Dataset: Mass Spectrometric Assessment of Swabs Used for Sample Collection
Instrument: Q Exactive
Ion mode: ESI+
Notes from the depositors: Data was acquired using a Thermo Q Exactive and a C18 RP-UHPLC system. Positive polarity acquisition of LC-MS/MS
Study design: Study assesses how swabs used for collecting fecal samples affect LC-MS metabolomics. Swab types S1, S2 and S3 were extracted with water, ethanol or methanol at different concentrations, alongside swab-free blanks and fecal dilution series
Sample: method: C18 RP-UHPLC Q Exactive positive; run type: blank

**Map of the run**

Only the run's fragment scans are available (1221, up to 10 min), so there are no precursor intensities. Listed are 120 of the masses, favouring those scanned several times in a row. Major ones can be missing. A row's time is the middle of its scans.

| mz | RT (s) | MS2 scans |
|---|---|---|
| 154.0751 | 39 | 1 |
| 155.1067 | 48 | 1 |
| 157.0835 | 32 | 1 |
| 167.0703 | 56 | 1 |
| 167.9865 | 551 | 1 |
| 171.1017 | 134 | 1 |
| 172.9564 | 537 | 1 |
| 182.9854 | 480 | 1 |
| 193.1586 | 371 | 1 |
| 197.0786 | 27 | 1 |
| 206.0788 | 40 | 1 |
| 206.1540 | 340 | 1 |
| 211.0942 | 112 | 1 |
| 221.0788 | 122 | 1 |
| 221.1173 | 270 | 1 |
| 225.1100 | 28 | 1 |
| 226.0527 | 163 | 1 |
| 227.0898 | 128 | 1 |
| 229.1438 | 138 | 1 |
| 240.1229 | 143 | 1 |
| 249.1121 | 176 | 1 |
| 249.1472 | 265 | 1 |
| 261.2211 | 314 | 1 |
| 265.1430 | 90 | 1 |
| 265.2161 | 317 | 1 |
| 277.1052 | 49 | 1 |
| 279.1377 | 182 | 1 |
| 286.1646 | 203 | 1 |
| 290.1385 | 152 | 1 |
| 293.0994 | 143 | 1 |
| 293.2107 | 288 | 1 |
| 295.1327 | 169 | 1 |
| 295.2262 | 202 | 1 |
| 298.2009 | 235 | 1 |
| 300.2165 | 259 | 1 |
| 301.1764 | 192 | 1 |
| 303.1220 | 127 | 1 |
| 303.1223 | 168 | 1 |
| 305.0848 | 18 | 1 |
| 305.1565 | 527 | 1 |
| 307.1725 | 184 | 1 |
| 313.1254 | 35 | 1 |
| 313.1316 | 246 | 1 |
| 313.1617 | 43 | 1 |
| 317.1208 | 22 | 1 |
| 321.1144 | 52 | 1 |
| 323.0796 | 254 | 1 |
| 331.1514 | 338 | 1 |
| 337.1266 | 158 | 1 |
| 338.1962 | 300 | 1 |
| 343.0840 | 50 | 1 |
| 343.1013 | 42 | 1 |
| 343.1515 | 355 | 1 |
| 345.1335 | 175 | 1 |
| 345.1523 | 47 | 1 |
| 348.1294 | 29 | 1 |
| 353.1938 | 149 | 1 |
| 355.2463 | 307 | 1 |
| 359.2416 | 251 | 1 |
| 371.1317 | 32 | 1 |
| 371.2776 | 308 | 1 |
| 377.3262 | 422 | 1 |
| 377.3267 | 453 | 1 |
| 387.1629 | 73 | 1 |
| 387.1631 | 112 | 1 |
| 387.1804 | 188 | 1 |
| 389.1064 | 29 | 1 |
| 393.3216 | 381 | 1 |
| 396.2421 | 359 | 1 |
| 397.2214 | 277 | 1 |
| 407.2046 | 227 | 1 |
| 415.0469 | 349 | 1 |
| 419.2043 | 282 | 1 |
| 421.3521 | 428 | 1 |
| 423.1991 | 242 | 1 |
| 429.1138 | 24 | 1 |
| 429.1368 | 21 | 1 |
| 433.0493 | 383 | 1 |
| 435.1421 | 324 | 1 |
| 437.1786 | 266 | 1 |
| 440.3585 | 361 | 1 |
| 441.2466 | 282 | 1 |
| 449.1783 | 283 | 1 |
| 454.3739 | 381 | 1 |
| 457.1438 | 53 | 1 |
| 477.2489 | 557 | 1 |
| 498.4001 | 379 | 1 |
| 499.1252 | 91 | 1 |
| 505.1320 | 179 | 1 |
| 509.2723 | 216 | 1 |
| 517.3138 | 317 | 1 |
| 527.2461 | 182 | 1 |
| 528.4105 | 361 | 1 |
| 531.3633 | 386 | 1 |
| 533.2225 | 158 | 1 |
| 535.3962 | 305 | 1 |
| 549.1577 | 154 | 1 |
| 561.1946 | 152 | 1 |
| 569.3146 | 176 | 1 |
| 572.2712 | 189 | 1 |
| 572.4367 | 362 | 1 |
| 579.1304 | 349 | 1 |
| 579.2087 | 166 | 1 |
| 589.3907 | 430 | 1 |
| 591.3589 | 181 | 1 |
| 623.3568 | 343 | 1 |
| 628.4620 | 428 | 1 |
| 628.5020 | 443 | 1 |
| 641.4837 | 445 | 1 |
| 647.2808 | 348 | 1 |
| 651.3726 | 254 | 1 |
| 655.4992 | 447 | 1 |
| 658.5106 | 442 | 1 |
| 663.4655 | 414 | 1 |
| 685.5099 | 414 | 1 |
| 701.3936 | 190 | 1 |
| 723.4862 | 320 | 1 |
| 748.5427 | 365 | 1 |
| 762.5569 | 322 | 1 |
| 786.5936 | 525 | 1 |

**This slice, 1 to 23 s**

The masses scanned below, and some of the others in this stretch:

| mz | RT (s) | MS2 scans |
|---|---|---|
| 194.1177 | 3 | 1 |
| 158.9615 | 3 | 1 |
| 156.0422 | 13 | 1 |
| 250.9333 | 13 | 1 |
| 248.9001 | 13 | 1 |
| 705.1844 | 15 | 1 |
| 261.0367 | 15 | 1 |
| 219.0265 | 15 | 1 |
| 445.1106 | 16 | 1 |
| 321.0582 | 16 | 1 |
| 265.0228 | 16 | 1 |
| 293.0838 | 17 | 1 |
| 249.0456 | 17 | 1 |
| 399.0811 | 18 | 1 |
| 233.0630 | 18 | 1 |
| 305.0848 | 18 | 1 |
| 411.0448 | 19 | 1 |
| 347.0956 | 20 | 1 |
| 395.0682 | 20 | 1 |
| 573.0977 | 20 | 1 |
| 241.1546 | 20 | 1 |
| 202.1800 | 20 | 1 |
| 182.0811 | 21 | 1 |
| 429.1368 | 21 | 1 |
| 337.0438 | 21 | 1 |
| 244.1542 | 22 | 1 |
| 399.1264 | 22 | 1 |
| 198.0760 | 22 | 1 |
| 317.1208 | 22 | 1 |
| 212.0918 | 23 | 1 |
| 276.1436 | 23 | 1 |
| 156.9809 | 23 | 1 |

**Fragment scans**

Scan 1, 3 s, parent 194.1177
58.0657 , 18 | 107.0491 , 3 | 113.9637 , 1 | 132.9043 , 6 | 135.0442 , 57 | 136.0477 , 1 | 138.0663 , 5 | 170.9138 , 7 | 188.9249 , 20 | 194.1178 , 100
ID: Tentatively (4-carboxyphenyl)methyl-trimethylazanium, C[N+](C)(C)Cc1ccc(C(=O)O)cc1 or a related isomer (C11H16NO2, [M]+).
Chance of each structure for C11H16NO2 [M]+:
- (4-carboxyphenyl)methyl-trimethylazanium, C[N+](C)(C)Cc1ccc(C(=O)O)cc1 0.39
- (3-carboxyphenyl)methyl-trimethylazanium, C[N+](C)(C)Cc1cccc(C(=O)O)c1 0.03
- something else 0.58
Annotated peaks:
- 194.1178 precursor
- 135.0442 C8H7O2+ (loss of C3H9N)
- 107.0491 C7H7O+ (loss of C4H9NO)
- 58.0657 C3H8N+ (loss of C8H8O2)

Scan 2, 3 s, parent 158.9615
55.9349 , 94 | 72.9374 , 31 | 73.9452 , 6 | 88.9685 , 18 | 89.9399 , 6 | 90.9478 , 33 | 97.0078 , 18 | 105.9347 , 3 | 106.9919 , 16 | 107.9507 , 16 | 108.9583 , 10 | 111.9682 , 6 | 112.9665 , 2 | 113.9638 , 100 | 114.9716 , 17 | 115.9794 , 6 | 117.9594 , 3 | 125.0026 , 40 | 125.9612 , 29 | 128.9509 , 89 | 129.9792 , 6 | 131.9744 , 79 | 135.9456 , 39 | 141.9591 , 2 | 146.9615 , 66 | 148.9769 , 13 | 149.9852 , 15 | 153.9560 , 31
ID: Likely salt cluster ion.

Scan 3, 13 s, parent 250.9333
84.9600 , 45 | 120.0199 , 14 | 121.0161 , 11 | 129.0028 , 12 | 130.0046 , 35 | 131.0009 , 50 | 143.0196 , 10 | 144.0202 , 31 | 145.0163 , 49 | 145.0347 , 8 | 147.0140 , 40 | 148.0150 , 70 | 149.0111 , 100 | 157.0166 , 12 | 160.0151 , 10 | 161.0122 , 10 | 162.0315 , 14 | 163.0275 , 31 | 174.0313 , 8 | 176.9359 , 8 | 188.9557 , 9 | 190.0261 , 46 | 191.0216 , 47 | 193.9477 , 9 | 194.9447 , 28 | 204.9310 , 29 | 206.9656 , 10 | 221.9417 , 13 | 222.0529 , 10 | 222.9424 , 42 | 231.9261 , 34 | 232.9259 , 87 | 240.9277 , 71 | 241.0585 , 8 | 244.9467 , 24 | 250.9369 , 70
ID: Likely inorganic or metal-containing ion. A better scan would help confirm this.

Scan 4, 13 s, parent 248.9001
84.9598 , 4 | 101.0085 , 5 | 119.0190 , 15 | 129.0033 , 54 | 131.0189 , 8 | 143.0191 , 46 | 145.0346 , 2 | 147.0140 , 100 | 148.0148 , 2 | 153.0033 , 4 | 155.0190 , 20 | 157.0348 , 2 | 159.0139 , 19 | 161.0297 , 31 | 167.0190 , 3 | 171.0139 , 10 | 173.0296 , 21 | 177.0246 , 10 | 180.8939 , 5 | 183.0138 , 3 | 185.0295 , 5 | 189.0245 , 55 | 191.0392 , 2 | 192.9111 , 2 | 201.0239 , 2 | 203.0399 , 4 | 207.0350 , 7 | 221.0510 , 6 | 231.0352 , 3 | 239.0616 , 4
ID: Likely inorganic or metal-containing ion. A better scan would help confirm this.

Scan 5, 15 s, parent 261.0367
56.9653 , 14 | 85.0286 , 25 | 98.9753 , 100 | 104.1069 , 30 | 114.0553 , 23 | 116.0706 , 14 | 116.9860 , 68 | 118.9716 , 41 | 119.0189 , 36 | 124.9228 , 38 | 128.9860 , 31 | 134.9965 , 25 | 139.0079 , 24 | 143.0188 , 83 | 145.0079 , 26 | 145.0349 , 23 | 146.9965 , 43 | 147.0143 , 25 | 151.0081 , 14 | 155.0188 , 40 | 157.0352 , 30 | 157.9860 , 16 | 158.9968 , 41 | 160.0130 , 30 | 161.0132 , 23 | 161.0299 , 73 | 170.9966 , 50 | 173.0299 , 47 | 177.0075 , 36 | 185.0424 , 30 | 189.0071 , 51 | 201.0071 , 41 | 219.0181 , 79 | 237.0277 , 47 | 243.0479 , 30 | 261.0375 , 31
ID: Tentative composition C6H14O9P+. A better scan would help confirm this.

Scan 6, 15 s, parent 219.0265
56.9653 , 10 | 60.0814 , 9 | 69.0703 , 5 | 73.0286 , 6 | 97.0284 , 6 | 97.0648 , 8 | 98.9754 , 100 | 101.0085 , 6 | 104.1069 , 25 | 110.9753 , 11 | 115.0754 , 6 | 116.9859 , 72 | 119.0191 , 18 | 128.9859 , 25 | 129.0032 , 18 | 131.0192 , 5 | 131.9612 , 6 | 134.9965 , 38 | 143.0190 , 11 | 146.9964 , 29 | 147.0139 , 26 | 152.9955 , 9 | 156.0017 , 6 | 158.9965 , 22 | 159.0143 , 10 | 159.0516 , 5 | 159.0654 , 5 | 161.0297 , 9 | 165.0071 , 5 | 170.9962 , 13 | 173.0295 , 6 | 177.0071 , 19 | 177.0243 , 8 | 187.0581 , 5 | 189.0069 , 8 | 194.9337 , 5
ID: Probably not a sample metabolite as such: calcium adduct ion, CaC3H12N2O5Na+.

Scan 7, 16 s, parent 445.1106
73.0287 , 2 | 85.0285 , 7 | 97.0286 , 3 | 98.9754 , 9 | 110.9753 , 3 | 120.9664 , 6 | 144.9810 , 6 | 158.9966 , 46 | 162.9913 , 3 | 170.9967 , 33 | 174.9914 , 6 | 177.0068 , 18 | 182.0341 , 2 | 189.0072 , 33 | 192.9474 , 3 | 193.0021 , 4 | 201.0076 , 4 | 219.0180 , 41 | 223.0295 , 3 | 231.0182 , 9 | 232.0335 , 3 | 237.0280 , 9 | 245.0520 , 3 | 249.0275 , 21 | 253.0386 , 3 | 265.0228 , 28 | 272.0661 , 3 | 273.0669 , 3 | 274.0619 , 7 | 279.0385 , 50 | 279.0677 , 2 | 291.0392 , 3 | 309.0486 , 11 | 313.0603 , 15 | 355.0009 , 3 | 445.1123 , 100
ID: Likely metal adduct ion.

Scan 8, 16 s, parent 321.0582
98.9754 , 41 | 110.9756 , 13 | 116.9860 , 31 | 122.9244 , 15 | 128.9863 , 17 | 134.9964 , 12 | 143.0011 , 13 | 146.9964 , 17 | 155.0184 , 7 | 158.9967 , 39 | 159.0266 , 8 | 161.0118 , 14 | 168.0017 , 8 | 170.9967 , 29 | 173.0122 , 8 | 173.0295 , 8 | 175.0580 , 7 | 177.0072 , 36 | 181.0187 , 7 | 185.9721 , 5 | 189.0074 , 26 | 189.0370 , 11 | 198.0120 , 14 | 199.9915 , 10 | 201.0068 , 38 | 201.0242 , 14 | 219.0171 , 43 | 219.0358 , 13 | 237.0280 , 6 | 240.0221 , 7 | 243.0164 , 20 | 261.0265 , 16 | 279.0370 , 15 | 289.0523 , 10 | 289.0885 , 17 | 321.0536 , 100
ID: Likely metal adduct ion.

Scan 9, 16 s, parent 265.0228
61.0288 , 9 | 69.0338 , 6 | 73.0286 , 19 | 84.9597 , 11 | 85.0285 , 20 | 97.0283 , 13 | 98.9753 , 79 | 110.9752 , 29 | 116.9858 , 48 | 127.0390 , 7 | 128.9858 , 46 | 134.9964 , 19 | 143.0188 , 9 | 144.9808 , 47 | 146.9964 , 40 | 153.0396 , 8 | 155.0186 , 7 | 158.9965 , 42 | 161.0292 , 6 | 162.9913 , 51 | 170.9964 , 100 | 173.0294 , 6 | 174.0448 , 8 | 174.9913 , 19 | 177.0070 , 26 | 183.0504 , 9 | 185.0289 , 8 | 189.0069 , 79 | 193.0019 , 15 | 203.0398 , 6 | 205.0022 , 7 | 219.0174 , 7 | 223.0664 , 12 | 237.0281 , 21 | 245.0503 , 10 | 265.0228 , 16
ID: Probably not a sample metabolite as such: calcium adduct ion, CaC7H13O8+.

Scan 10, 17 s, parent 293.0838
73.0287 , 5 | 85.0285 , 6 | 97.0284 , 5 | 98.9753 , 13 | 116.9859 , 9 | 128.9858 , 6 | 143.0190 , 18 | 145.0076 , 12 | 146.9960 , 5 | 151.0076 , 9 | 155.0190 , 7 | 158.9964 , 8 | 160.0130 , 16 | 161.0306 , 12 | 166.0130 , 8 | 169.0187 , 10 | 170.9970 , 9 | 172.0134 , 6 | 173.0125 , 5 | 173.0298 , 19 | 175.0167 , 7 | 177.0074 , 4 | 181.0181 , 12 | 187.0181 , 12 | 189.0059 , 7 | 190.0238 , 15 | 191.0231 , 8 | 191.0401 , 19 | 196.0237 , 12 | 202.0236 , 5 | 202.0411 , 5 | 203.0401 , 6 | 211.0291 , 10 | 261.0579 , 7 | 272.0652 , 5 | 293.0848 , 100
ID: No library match. Formula: undetermined. Precursor loses CH4O to 261.0579. By mass alone: 97.0284 C5H5O2+, 85.0285 C4H5O2+, 73.0287 C3H5O2+.

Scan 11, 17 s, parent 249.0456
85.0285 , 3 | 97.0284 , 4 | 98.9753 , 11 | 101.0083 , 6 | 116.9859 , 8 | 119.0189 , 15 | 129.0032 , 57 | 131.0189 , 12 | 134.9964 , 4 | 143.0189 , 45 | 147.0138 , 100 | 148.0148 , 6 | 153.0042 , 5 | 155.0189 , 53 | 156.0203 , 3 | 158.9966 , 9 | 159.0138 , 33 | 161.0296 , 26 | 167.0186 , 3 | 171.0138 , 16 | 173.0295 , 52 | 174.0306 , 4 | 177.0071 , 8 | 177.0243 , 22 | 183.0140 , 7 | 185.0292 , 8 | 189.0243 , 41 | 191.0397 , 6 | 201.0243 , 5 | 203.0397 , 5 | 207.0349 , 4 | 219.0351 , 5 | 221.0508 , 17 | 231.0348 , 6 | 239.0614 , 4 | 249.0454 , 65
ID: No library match. Formula: undetermined. Precursor loses CO to 221.0508, C2H4O2 to 189.0243.

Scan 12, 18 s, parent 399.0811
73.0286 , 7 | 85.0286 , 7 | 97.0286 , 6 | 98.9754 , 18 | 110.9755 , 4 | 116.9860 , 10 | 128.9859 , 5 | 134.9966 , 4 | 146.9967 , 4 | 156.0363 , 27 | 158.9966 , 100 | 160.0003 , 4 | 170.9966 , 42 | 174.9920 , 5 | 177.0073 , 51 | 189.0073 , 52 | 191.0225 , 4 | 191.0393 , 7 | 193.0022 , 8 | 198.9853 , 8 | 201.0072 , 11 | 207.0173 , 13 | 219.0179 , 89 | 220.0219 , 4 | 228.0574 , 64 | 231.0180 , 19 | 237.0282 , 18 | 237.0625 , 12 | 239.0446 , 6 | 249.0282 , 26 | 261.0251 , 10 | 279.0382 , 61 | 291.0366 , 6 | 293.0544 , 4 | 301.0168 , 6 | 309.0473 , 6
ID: Likely metal adduct ion.

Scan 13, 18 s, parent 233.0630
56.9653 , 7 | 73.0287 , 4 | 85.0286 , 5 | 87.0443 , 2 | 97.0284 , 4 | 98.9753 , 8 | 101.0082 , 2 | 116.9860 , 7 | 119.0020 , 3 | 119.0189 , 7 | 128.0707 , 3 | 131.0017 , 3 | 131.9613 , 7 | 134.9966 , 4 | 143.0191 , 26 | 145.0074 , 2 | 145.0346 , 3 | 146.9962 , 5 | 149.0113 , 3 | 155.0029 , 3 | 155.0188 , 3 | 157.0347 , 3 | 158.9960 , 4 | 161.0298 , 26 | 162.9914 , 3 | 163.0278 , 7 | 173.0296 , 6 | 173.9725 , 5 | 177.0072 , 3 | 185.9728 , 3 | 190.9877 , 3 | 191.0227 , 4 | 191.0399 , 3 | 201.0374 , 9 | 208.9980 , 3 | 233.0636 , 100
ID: C7H14NaO7+; most likely C7H14O7 as [M+Na]+. No structure assigned.

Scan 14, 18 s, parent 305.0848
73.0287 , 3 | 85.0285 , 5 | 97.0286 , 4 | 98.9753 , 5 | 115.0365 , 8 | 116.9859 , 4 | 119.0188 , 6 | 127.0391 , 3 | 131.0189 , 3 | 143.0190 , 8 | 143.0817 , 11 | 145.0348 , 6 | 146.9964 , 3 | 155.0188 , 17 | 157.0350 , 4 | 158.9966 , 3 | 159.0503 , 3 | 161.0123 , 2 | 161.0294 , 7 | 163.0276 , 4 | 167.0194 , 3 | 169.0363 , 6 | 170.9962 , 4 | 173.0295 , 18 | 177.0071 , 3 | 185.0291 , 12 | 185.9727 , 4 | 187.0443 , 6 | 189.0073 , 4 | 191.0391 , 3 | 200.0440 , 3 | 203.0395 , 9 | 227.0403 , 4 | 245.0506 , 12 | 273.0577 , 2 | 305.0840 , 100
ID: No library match. Formula: undetermined. By mass alone: 143.0817 C6H11N2O2+, 127.0391 C6H7O3+, 97.0286 C5H5O2+, 85.0285 C4H5O2+, 73.0287 C3H5O2+.

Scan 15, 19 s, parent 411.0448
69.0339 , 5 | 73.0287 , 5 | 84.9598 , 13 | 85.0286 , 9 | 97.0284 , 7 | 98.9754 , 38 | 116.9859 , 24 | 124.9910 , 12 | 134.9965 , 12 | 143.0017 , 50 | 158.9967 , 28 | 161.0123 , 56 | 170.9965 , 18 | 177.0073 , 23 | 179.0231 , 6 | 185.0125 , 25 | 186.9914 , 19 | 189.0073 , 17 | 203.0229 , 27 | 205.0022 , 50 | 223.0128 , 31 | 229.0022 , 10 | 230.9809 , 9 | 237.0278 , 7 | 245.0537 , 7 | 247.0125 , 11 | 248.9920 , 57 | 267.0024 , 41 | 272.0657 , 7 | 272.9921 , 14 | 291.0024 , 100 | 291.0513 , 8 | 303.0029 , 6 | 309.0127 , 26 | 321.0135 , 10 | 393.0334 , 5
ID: Ion C10H21O13P2+; neutral C10H20O13P2, RDBE 2; structure open.
Annotated peaks:
- 393.0334 C10H19O12P2+ (loss of H2O)
- 321.0135 C7H15O10P2+ (loss of C3H6O3)
- 309.0127 C6H15O10P2+ (loss of C4H6O3)
- 303.0029 C7H13O9P2+ (loss of C3H8O4)
- 291.0024 C6H13O9P2+ (loss of C4H8O4)
- 272.9921 C6H11O8P2+ (loss of C4H10O5)
- 267.0024 C4H13O9P2+ (loss of C6H8O4)
- 248.9920 C4H11O8P2+ (loss of C6H10O5)
- 247.0125 C5H13O7P2+ (loss of C5H8O6)
- 229.0022 C5H11O6P2+ (loss of C5H10O7)
- 223.0128 C3H13O7P2+ (loss of C7H8O6)
- 205.0022 C3H11O6P2+
- 203.0229 C4H13O5P2+
- 189.0073 C3H11O5P2+
- 186.9914 C3H9O5P2+
- 185.0125 C4H11O4P2+
- 179.0231 C2H13O5P2+
- 177.0073 C2H11O5P2+
- 170.9965 C3H9O4P2+
- 161.0123 C2H11O4P2+
- 158.9967 C2H9O4P2+
- 143.0017 C2H9O3P2+
- 116.9859 H7O3P2+
- 97.0284 C5H5O2+
- 85.0286 C4H5O2+
- 73.0287 C3H5O2+
- 69.0339 C4H5O+

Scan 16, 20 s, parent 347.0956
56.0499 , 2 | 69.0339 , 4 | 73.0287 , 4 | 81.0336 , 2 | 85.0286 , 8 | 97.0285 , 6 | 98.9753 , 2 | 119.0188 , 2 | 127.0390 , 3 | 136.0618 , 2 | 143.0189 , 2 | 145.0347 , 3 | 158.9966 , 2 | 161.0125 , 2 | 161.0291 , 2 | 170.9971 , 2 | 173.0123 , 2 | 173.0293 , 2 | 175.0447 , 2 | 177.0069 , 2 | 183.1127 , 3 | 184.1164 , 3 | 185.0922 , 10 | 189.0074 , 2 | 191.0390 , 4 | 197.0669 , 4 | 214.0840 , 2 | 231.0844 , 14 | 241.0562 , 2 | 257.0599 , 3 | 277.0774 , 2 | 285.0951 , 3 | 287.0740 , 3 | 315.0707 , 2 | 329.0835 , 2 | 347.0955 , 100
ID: Tentative composition C12H20NaO10+. A better scan would help confirm this.

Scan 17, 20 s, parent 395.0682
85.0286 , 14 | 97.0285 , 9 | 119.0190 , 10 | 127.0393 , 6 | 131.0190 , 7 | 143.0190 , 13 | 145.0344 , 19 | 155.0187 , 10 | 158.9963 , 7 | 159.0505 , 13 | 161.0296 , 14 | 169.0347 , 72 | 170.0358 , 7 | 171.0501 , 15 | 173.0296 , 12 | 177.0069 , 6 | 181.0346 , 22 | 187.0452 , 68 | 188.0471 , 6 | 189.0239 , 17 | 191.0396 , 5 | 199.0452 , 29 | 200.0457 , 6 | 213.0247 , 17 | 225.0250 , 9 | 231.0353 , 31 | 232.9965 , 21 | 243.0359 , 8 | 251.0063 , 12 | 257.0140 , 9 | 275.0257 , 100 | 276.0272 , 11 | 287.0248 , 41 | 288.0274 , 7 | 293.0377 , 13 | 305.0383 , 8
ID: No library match. Formula candidates: C14H16N2NaO10+ 0.10. By mass alone: 127.0393 C6H7O3+, 97.0285 C5H5O2+, 85.0286 C4H5O2+.

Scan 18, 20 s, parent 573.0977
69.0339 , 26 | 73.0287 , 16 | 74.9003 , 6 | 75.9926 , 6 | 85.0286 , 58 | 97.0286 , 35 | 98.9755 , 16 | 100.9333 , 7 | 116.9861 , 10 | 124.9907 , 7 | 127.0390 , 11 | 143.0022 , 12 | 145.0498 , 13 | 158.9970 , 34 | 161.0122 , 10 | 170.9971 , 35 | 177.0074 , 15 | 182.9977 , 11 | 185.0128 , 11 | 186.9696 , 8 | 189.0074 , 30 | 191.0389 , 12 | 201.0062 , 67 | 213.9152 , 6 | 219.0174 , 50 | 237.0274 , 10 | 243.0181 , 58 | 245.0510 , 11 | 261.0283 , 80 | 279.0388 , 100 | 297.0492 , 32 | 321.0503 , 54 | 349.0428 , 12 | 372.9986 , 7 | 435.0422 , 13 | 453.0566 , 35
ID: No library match. Formula: undetermined. By mass alone: 127.0390 C6H7O3+, 97.0286 C5H5O2+, 85.0286 C4H5O2+, 73.0287 C3H5O2+, 69.0339 C4H5O+.

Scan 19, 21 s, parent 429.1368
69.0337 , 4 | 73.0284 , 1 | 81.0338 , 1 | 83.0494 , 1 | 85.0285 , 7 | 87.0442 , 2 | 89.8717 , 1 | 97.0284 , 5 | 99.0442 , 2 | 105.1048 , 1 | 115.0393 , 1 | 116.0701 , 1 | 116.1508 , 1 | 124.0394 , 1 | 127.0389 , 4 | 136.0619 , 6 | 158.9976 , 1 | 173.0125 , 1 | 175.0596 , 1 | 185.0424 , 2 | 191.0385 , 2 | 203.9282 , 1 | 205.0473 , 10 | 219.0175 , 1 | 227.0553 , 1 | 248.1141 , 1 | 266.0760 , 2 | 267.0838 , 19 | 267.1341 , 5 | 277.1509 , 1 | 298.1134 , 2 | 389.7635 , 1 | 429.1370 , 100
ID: C17H26NaO11+; most likely C17H26O11 as [M+Na]+. No structure assigned.
Annotated peaks:
- 429.1370 precursor
- 267.0838 C11H16NaO6+ (loss of C6H10O5)
- 266.0760 C11H15NaO6+•
- 227.0553 C10H11O6+
- 205.0473 C9H10NaO4+
- 185.0424 C6H10NaO5+
- 175.0596 C7H11O5+
- 127.0389 C6H7O3+
- 115.0393 C5H7O3+
- 99.0442 C5H7O2+
- 97.0284 C5H5O2+
- 87.0442 C4H7O2+
- 85.0285 C4H5O2+
- 83.0494 C5H7O+
- 81.0338 C5H5O+
- 73.0284 C3H5O2+
- 69.0337 C4H5O+

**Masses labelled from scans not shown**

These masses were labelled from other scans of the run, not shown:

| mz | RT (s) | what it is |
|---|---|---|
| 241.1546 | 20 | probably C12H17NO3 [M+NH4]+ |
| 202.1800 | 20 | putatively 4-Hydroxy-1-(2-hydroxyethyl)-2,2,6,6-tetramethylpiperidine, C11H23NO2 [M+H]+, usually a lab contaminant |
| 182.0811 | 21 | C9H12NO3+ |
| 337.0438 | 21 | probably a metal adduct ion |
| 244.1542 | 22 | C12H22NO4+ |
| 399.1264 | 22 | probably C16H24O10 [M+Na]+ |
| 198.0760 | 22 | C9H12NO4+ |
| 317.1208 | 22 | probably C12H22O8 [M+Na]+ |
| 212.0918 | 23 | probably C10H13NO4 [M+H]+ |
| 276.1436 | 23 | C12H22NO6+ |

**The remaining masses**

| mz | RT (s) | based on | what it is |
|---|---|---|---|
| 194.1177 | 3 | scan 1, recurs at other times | tentatively (4-carboxyphenyl)methyl-trimethylazanium or an isomer, C11H16NO2 [M]+, usually a lab contaminant (perhaps background, or a peak's tail) |
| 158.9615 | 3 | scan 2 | probably a salt cluster ion |
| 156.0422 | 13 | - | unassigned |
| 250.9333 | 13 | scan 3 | probably an inorganic or metal-containing ion |
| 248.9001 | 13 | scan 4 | probably an inorganic or metal-containing ion |
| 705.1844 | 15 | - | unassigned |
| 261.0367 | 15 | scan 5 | tentatively C6H14O9P+ |
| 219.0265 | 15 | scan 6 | probably a calcium adduct ion |
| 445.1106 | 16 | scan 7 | probably a metal adduct ion |
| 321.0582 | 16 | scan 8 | probably a metal adduct ion |
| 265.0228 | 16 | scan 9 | probably a calcium adduct ion |
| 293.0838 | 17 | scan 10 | unassigned |
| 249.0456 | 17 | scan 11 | unassigned |
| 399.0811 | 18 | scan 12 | probably a metal adduct ion |
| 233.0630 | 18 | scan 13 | probably C7H14O7 [M+Na]+ |
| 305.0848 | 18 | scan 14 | unassigned |
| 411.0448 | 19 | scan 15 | C10H21O13P2+ |
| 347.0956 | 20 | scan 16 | tentatively C12H20NaO10+ |
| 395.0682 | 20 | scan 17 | unassigned |
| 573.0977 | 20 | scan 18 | unassigned |
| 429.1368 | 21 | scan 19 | probably C17H26O11 [M+Na]+ |
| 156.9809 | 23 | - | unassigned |